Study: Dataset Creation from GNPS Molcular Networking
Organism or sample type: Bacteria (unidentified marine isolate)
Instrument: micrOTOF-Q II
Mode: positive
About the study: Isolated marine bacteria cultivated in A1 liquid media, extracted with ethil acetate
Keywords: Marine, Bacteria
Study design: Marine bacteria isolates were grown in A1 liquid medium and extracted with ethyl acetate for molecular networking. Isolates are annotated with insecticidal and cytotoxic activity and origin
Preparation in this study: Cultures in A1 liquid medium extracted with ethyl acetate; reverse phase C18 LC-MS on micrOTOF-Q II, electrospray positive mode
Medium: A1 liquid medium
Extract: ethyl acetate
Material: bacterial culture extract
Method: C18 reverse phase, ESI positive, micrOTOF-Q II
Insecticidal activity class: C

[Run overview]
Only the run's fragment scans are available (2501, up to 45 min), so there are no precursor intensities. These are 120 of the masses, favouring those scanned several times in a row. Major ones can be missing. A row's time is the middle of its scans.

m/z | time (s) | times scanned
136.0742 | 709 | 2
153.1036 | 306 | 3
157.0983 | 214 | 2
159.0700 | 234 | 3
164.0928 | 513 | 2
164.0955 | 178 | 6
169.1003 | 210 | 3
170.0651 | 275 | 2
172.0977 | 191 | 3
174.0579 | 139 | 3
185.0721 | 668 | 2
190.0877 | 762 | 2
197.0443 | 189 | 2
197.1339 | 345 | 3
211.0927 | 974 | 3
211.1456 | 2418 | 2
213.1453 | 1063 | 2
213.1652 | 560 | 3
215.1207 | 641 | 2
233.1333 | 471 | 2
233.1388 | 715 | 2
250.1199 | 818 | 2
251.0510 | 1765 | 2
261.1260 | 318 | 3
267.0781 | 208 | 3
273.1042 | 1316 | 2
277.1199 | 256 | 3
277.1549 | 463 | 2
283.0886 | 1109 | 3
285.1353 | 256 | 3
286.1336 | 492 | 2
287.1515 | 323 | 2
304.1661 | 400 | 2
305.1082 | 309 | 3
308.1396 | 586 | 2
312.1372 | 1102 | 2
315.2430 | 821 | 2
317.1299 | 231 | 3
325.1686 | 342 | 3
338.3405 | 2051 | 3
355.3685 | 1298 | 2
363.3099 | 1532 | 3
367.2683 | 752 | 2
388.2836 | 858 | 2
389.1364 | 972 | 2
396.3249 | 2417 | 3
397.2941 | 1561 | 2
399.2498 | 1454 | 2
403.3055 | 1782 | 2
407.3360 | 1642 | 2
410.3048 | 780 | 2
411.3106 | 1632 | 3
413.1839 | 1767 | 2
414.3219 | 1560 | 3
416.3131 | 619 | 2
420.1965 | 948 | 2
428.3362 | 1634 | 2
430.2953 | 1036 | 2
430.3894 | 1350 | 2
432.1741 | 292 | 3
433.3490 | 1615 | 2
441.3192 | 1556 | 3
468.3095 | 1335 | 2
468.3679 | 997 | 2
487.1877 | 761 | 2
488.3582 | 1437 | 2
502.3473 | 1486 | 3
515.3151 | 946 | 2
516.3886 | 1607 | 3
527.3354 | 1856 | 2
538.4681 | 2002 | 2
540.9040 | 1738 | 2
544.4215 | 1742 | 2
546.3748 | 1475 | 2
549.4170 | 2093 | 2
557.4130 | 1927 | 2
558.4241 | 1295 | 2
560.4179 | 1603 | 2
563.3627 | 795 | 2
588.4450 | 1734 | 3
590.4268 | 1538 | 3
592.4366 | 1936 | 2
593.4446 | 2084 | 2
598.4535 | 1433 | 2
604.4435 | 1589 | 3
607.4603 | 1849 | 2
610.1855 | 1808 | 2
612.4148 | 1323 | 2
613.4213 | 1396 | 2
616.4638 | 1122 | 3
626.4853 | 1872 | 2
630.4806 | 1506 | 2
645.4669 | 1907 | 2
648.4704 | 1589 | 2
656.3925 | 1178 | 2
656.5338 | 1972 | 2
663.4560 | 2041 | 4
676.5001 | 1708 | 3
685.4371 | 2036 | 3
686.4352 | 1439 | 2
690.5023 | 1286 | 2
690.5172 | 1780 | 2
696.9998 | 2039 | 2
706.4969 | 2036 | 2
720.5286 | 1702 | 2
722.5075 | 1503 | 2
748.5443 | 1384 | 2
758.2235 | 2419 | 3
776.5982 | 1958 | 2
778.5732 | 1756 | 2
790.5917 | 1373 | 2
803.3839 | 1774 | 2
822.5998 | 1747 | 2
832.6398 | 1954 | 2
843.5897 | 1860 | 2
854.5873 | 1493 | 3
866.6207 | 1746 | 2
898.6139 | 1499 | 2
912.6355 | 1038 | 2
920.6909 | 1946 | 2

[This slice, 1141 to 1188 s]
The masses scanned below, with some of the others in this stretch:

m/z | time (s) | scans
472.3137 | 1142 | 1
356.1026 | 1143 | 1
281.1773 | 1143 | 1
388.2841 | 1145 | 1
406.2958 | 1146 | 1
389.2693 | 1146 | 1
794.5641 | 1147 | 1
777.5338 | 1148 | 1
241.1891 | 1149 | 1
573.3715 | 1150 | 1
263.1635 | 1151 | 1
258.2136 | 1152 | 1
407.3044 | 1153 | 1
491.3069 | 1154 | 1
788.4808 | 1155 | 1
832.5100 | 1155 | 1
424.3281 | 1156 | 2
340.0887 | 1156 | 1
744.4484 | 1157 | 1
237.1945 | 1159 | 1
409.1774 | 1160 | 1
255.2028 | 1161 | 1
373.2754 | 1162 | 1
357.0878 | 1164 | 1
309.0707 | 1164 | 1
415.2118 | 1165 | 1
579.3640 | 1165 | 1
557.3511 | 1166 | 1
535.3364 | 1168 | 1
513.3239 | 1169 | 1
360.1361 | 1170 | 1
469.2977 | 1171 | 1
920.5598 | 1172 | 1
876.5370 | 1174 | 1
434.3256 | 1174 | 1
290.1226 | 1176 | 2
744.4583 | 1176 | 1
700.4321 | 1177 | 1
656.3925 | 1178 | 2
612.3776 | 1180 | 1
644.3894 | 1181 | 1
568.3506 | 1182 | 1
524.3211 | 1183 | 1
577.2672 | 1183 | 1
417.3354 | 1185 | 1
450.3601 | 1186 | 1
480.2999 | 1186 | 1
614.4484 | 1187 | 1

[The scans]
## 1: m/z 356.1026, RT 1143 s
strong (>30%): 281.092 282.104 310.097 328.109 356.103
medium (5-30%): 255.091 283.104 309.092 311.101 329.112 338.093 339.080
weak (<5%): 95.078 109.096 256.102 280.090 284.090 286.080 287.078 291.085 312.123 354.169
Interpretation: Ion C21H14N3O3+, likely [M+H]+ of C21H13N3O3; structure open.
Assigned peaks:
255.091 = C18H11N2+ (C3H3NO3 lost)
282.104 = C19H12N3+ (C2H2O3 lost)
287.078 = C18H11N2O2+ (C3H3NO lost)
310.097 = C20H12N3O+ (CH2O2 lost)
328.109 = C20H14N3O2+ (CO lost)
338.093 = C21H12N3O2+ (H2O lost)
356.103 = C21H14N3O3+ precursor
Structure candidates for C21H13N3O3 [M+H]+, most likely first:
O=C(O)c1cc2c([nH]c3ccccc32)c(=O)c(-c2c[nH]c3ccccc23)n1 0.33
Pityriacitrin B, O=C(O)c1cc2c([nH]c3ccccc32)c(C(=O)c2c[nH]c3ccccc23)n1 0.04
not listed 0.63

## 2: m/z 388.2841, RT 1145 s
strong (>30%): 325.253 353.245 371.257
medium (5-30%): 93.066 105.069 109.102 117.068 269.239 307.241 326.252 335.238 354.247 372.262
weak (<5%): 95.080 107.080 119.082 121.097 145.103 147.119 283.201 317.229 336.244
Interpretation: Composition C24H38NO3+; not identified further. Likely class: Steroids and steroid derivatives.
Assigned peaks:
105.069 = C8H9+
109.102 = C8H13+
117.068 = C9H9+
307.241 = C23H31+
325.253 = C23H33O+ (CH5NO2 lost)
335.238 = C24H31O+ (2 H2O + NH3 lost)
353.245 = C24H33O2+ (H2O + NH3 lost)
371.257 = C24H35O3+ (NH3 lost)
Structure candidates, most likely first:
3-Oxo-5beta-chola-7,9(11)-dien-24-oic Acid, CC(CCC(=O)O)C1CCC2C3=CCC4CC(=O)CCC4(C)C3=CCC21C as [M+NH4]+ 0.07
CC(CCC(N)=O)C1CCC2C3CCC4CC(=O)CCC4(C)C3CC(=O)C12C as [M+H]+ 0.06
CC(CCC(=O)O)C1CCC2C3C=CC4C=CCCC4(C)C3CC(=O)C12C as [M+NH4]+ (in silico) 0.05
not listed 0.82

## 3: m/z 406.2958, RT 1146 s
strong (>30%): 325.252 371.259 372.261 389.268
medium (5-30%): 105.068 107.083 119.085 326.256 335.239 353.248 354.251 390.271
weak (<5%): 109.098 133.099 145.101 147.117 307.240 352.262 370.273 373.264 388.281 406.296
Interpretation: Composition C24H40NO4+; not identified further. Likely class: Steroids and steroid derivatives.
Assigned peaks:
105.068 = C8H9+
119.085 = C9H11+
145.101 = C11H13+
325.252 = C23H33O+
335.239 = C24H31O+
353.248 = C24H33O2+ (2 H2O + NH3 lost)
370.273 = C24H36NO2+ (2 H2O lost)
371.259 = C24H35O3+ (H2O + NH3 lost)
389.268 = C24H37O4+ (NH3 lost)
406.296 = C24H40NO4+ precursor

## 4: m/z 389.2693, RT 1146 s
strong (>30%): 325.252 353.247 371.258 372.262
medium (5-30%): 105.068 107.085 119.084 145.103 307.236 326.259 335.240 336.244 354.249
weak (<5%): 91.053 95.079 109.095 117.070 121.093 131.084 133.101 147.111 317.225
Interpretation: Composition C24H37O4+; not identified further. Likely class: Steroids and steroid derivatives.
Assigned peaks:
105.068 = C8H9+
107.085 = C8H11+
119.084 = C9H11+
317.225 = C24H29+
325.252 = C23H33O+ (CH2O2 + H2O lost)
353.247 = C24H33O2+ (2 H2O lost)
371.258 = C24H35O3+ (H2O lost)

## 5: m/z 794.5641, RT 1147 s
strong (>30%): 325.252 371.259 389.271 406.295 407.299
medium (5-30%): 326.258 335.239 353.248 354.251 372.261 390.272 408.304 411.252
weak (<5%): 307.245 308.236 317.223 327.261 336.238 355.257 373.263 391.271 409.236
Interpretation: [2M+NH4]+ of C24H36O4; best candidate, uncertain: 3,12-Diketocholanic acid, CC(CCC(=O)O)C1CCC2C3CCC4CC(=O)CCC4(C)C3CC(=O)C12C. Likely class: Steroids and steroid derivatives. Another ion of the same compound would help confirm this.
Assigned peaks:
325.252 = C23H33O+
406.295 = C24H40NO4+
411.252 = C26H35O4+

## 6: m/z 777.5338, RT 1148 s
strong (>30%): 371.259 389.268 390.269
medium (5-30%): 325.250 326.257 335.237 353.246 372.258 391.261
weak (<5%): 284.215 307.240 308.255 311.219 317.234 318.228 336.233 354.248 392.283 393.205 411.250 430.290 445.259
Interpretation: Elutes with scan 5, and the two masses fit one molecule, C24H36O4, as [2M+NH4]+ there and [2M+H]+ here. That would make the ion C48H73O8+.
Assigned peaks:
325.250 = C23H33O+
353.246 = C24H33O2+
371.259 = C24H35O3+
389.268 = C24H37O4+
391.261 = C27H35O2+

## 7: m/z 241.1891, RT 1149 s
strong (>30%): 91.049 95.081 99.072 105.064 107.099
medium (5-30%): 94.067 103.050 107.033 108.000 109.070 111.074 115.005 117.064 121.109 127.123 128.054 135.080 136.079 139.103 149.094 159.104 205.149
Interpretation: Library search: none. No confident formula. Small ions: 127.123 C7H15N2+, 117.064 C4H9N2O2+, 105.064 C3H9N2O2+.

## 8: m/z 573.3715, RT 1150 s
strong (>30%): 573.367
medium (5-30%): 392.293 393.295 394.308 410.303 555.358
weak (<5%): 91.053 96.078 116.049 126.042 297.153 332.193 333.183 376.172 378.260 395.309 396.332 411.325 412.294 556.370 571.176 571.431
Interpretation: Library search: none. Formula candidates: C29H53N2O9+, score 0.34. Neutral losses: H2O to 555.358.

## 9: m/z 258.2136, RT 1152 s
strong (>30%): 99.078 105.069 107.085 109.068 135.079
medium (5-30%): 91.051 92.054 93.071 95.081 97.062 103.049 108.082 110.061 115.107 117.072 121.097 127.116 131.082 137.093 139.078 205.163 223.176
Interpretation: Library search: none. No confident formula.

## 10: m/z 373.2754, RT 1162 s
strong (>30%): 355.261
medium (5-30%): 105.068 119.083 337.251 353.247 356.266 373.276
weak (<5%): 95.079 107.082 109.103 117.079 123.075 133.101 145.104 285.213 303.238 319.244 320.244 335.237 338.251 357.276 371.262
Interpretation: Composition C24H37O3+; not identified further. Likely class: Steroids and steroid derivatives.
Assigned peaks:
105.068 = C8H9+
119.083 = C9H11+
133.101 = C10H13+
319.244 = C24H31+ (3 H2O lost)
337.251 = C24H33O+ (2 H2O lost)
355.261 = C24H35O2+ (H2O lost)
373.276 = C24H37O3+ precursor

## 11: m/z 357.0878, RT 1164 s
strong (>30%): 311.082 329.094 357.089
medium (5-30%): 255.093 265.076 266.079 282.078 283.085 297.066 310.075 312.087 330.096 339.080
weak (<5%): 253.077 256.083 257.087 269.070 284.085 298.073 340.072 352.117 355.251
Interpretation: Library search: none. Formula candidates: C15H15F2N2O6+, score 0.31. Neutral losses: CO to 329.094, CH2O2 to 311.082, C2H4O2 to 297.066, C2H2O3 to 283.085.

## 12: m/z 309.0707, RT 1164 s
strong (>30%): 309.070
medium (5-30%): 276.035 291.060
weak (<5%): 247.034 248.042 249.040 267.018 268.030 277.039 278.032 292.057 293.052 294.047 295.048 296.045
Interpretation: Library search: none. Formula candidates: C13H13N2O7+, score 0.59. Top candidate: [M+H]+ of C13H12N2O7. Under C13H13N2O7+: assigned product ions: 291.060 C13H11N2O6+, 247.034 C11H7N2O5+. Neutral losses: H2O to 291.060.

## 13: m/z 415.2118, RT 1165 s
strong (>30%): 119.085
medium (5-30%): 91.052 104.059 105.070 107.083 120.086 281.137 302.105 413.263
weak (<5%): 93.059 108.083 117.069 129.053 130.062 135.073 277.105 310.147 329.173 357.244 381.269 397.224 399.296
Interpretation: Ion formula probably C24H31O6+.
Assigned peaks:
91.052 = C7H7+
105.070 = C8H9+
119.085 = C9H11+
281.137 = C15H21O5+ (C9H10O lost)

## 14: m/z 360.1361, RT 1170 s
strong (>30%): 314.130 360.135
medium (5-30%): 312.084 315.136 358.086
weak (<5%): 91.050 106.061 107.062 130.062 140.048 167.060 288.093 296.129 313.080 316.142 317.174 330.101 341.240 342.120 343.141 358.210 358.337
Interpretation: [M+H]+ of C21H17N3O3; best candidate, uncertain: O=C(NC(Cc1ccccc1)C(=O)O)c1nccc2c1[nH]c1ccccc12. Likely class: Carboxylic acids and derivatives.
Assigned peaks:
314.130 = C20H16N3O+ (CH2O2 lost)
360.135 = C21H18N3O3+ precursor
Structure candidates for C21H17N3O3 [M+H]+, most likely first:
O=C(NC(Cc1ccccc1)C(=O)O)c1nccc2c1[nH]c1ccccc12 0.62
O=C(NC(Cc1ccccc1)C(=O)O)c1cc2c(cn1)[nH]c1ccccc12 0.04
not listed 0.34

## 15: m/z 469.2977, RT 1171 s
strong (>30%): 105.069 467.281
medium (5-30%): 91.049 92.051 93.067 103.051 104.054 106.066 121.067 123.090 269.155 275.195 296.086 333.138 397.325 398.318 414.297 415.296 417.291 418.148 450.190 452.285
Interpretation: Ion formula probably C27H42NaO5+. Another ion of the same compound would help confirm this.
Assigned peaks:
105.069 = C8H9+
269.155 = C18H21O2+
275.195 = C16H28NaO2+ (C11H14O3 lost)

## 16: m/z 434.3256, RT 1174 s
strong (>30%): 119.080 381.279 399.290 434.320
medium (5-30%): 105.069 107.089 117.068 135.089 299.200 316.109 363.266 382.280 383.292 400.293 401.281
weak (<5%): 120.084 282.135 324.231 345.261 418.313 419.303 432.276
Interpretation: Ion formula probably C26H44NO4+.
Assigned peaks:
105.069 = C8H9+
117.068 = C9H9+
363.266 = C26H35O+
381.279 = C26H37O2+ (2 H2O + NH3 lost)
399.290 = C26H39O3+ (H2O + NH3 lost)
434.320 = C26H44NO4+ precursor

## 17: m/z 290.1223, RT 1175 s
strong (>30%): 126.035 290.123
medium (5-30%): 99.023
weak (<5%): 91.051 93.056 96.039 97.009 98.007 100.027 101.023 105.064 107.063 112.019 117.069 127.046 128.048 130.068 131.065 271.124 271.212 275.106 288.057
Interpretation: Ion formula probably C16H20NO2S+.
Assigned peaks:
126.035 = C6H8NS+ (C10H12O2 lost)
290.123 = C16H20NO2S+ precursor

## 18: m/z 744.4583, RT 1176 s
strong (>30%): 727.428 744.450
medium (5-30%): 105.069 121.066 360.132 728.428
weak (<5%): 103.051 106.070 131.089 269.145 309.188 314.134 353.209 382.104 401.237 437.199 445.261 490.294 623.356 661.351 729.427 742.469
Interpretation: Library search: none. Formula candidates: C44H62N3O7+, score 0.33. Neutral losses: NH3 to 727.428.

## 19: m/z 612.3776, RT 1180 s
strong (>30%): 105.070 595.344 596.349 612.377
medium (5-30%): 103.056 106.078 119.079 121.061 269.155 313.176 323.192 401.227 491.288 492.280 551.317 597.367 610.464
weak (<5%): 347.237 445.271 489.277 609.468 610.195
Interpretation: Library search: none. No confident formula. Neutral losses: NH3 to 595.344. Small ions: 119.079 C4H11N2O2+.

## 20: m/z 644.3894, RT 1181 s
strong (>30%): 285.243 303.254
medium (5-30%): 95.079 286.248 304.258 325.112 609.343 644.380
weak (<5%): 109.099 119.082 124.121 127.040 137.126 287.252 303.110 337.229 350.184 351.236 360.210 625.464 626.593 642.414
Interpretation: Composition C29H58NO14+; not identified further. Likely class: Glycerolipids.
Assigned peaks:
285.243 = C17H33O3+
325.112 = C12H21O10+
609.343 = C29H53O13+ (H2O + NH3 lost)
644.380 = C29H58NO14+ precursor

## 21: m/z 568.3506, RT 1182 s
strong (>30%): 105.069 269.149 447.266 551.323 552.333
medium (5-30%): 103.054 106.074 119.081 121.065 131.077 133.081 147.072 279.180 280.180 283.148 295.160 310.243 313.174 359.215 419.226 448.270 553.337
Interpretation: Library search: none. Formula candidates: C34H47N3NaO3+, score 0.10. Neutral losses: NH3 to 551.323.

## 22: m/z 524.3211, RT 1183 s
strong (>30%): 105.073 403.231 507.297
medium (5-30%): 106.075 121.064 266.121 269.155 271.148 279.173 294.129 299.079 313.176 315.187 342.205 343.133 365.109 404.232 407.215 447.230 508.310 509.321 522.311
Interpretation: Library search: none. Formula candidates: C25H50NO8S+, score 0.13.

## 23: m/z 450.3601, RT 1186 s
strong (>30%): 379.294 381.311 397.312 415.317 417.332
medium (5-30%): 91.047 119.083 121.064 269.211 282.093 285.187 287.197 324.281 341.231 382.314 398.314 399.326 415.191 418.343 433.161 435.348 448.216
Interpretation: Ion formula probably C27H48NO4+.

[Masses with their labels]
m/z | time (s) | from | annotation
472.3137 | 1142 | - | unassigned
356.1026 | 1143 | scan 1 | probably C21H13N3O3 [M+H]+
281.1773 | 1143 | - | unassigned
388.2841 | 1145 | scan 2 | C24H38NO3+
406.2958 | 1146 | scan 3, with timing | probably [M+NH4]+ of the molecule that gives 794.5641 (tentatively 3,12-Diketocholanic acid)
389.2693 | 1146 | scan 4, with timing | probably [M+H]+ of the molecule that gives 794.5641 (tentatively 3,12-Diketocholanic acid)
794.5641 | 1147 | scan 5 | tentatively 3,12-Diketocholanic acid, C24H36O4 [2M+NH4]+
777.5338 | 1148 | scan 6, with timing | probably [2M+H]+ of the molecule that gives 794.5641 (tentatively 3,12-Diketocholanic acid)
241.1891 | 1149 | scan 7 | unassigned
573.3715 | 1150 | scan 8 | unassigned
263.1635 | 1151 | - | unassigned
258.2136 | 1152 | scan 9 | unassigned
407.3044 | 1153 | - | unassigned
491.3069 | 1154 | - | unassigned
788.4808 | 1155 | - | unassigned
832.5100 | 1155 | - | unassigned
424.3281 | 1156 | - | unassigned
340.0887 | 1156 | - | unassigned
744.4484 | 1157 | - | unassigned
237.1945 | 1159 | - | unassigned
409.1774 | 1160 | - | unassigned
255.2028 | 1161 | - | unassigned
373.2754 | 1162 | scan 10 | C24H37O3+
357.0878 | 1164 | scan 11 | unassigned
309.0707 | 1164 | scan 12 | unassigned
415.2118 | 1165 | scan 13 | tentatively C24H31O6+
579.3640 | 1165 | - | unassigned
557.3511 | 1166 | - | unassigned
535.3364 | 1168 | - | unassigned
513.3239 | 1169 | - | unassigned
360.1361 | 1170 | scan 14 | tentatively O=C(NC(Cc1ccccc1)C(=O)O)c1nccc2c1[nH]c1ccccc12, C21H17N3O3 [M+H]+
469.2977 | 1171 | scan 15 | tentatively C27H42NaO5+
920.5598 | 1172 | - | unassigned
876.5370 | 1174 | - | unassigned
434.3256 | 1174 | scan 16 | tentatively C26H44NO4+
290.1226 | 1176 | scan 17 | tentatively C16H20NO2S+
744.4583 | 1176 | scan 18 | unassigned
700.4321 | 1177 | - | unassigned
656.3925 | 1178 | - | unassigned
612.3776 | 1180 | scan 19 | unassigned
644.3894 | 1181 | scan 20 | C29H58NO14+
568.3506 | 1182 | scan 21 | unassigned
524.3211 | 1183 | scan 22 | unassigned
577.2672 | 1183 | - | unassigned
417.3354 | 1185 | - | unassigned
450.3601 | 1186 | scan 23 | tentatively C27H48NO4+
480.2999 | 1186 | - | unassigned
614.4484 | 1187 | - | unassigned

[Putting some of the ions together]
- At 1147 s, 4 masses probably come from one molecule, tentatively 3,12-Diketocholanic acid (C24H36O4): 794.5641 [2M+NH4]+, 389.2693 [M+H]+, 406.2958 [M+NH4]+ and 777.5338 [2M+H]+.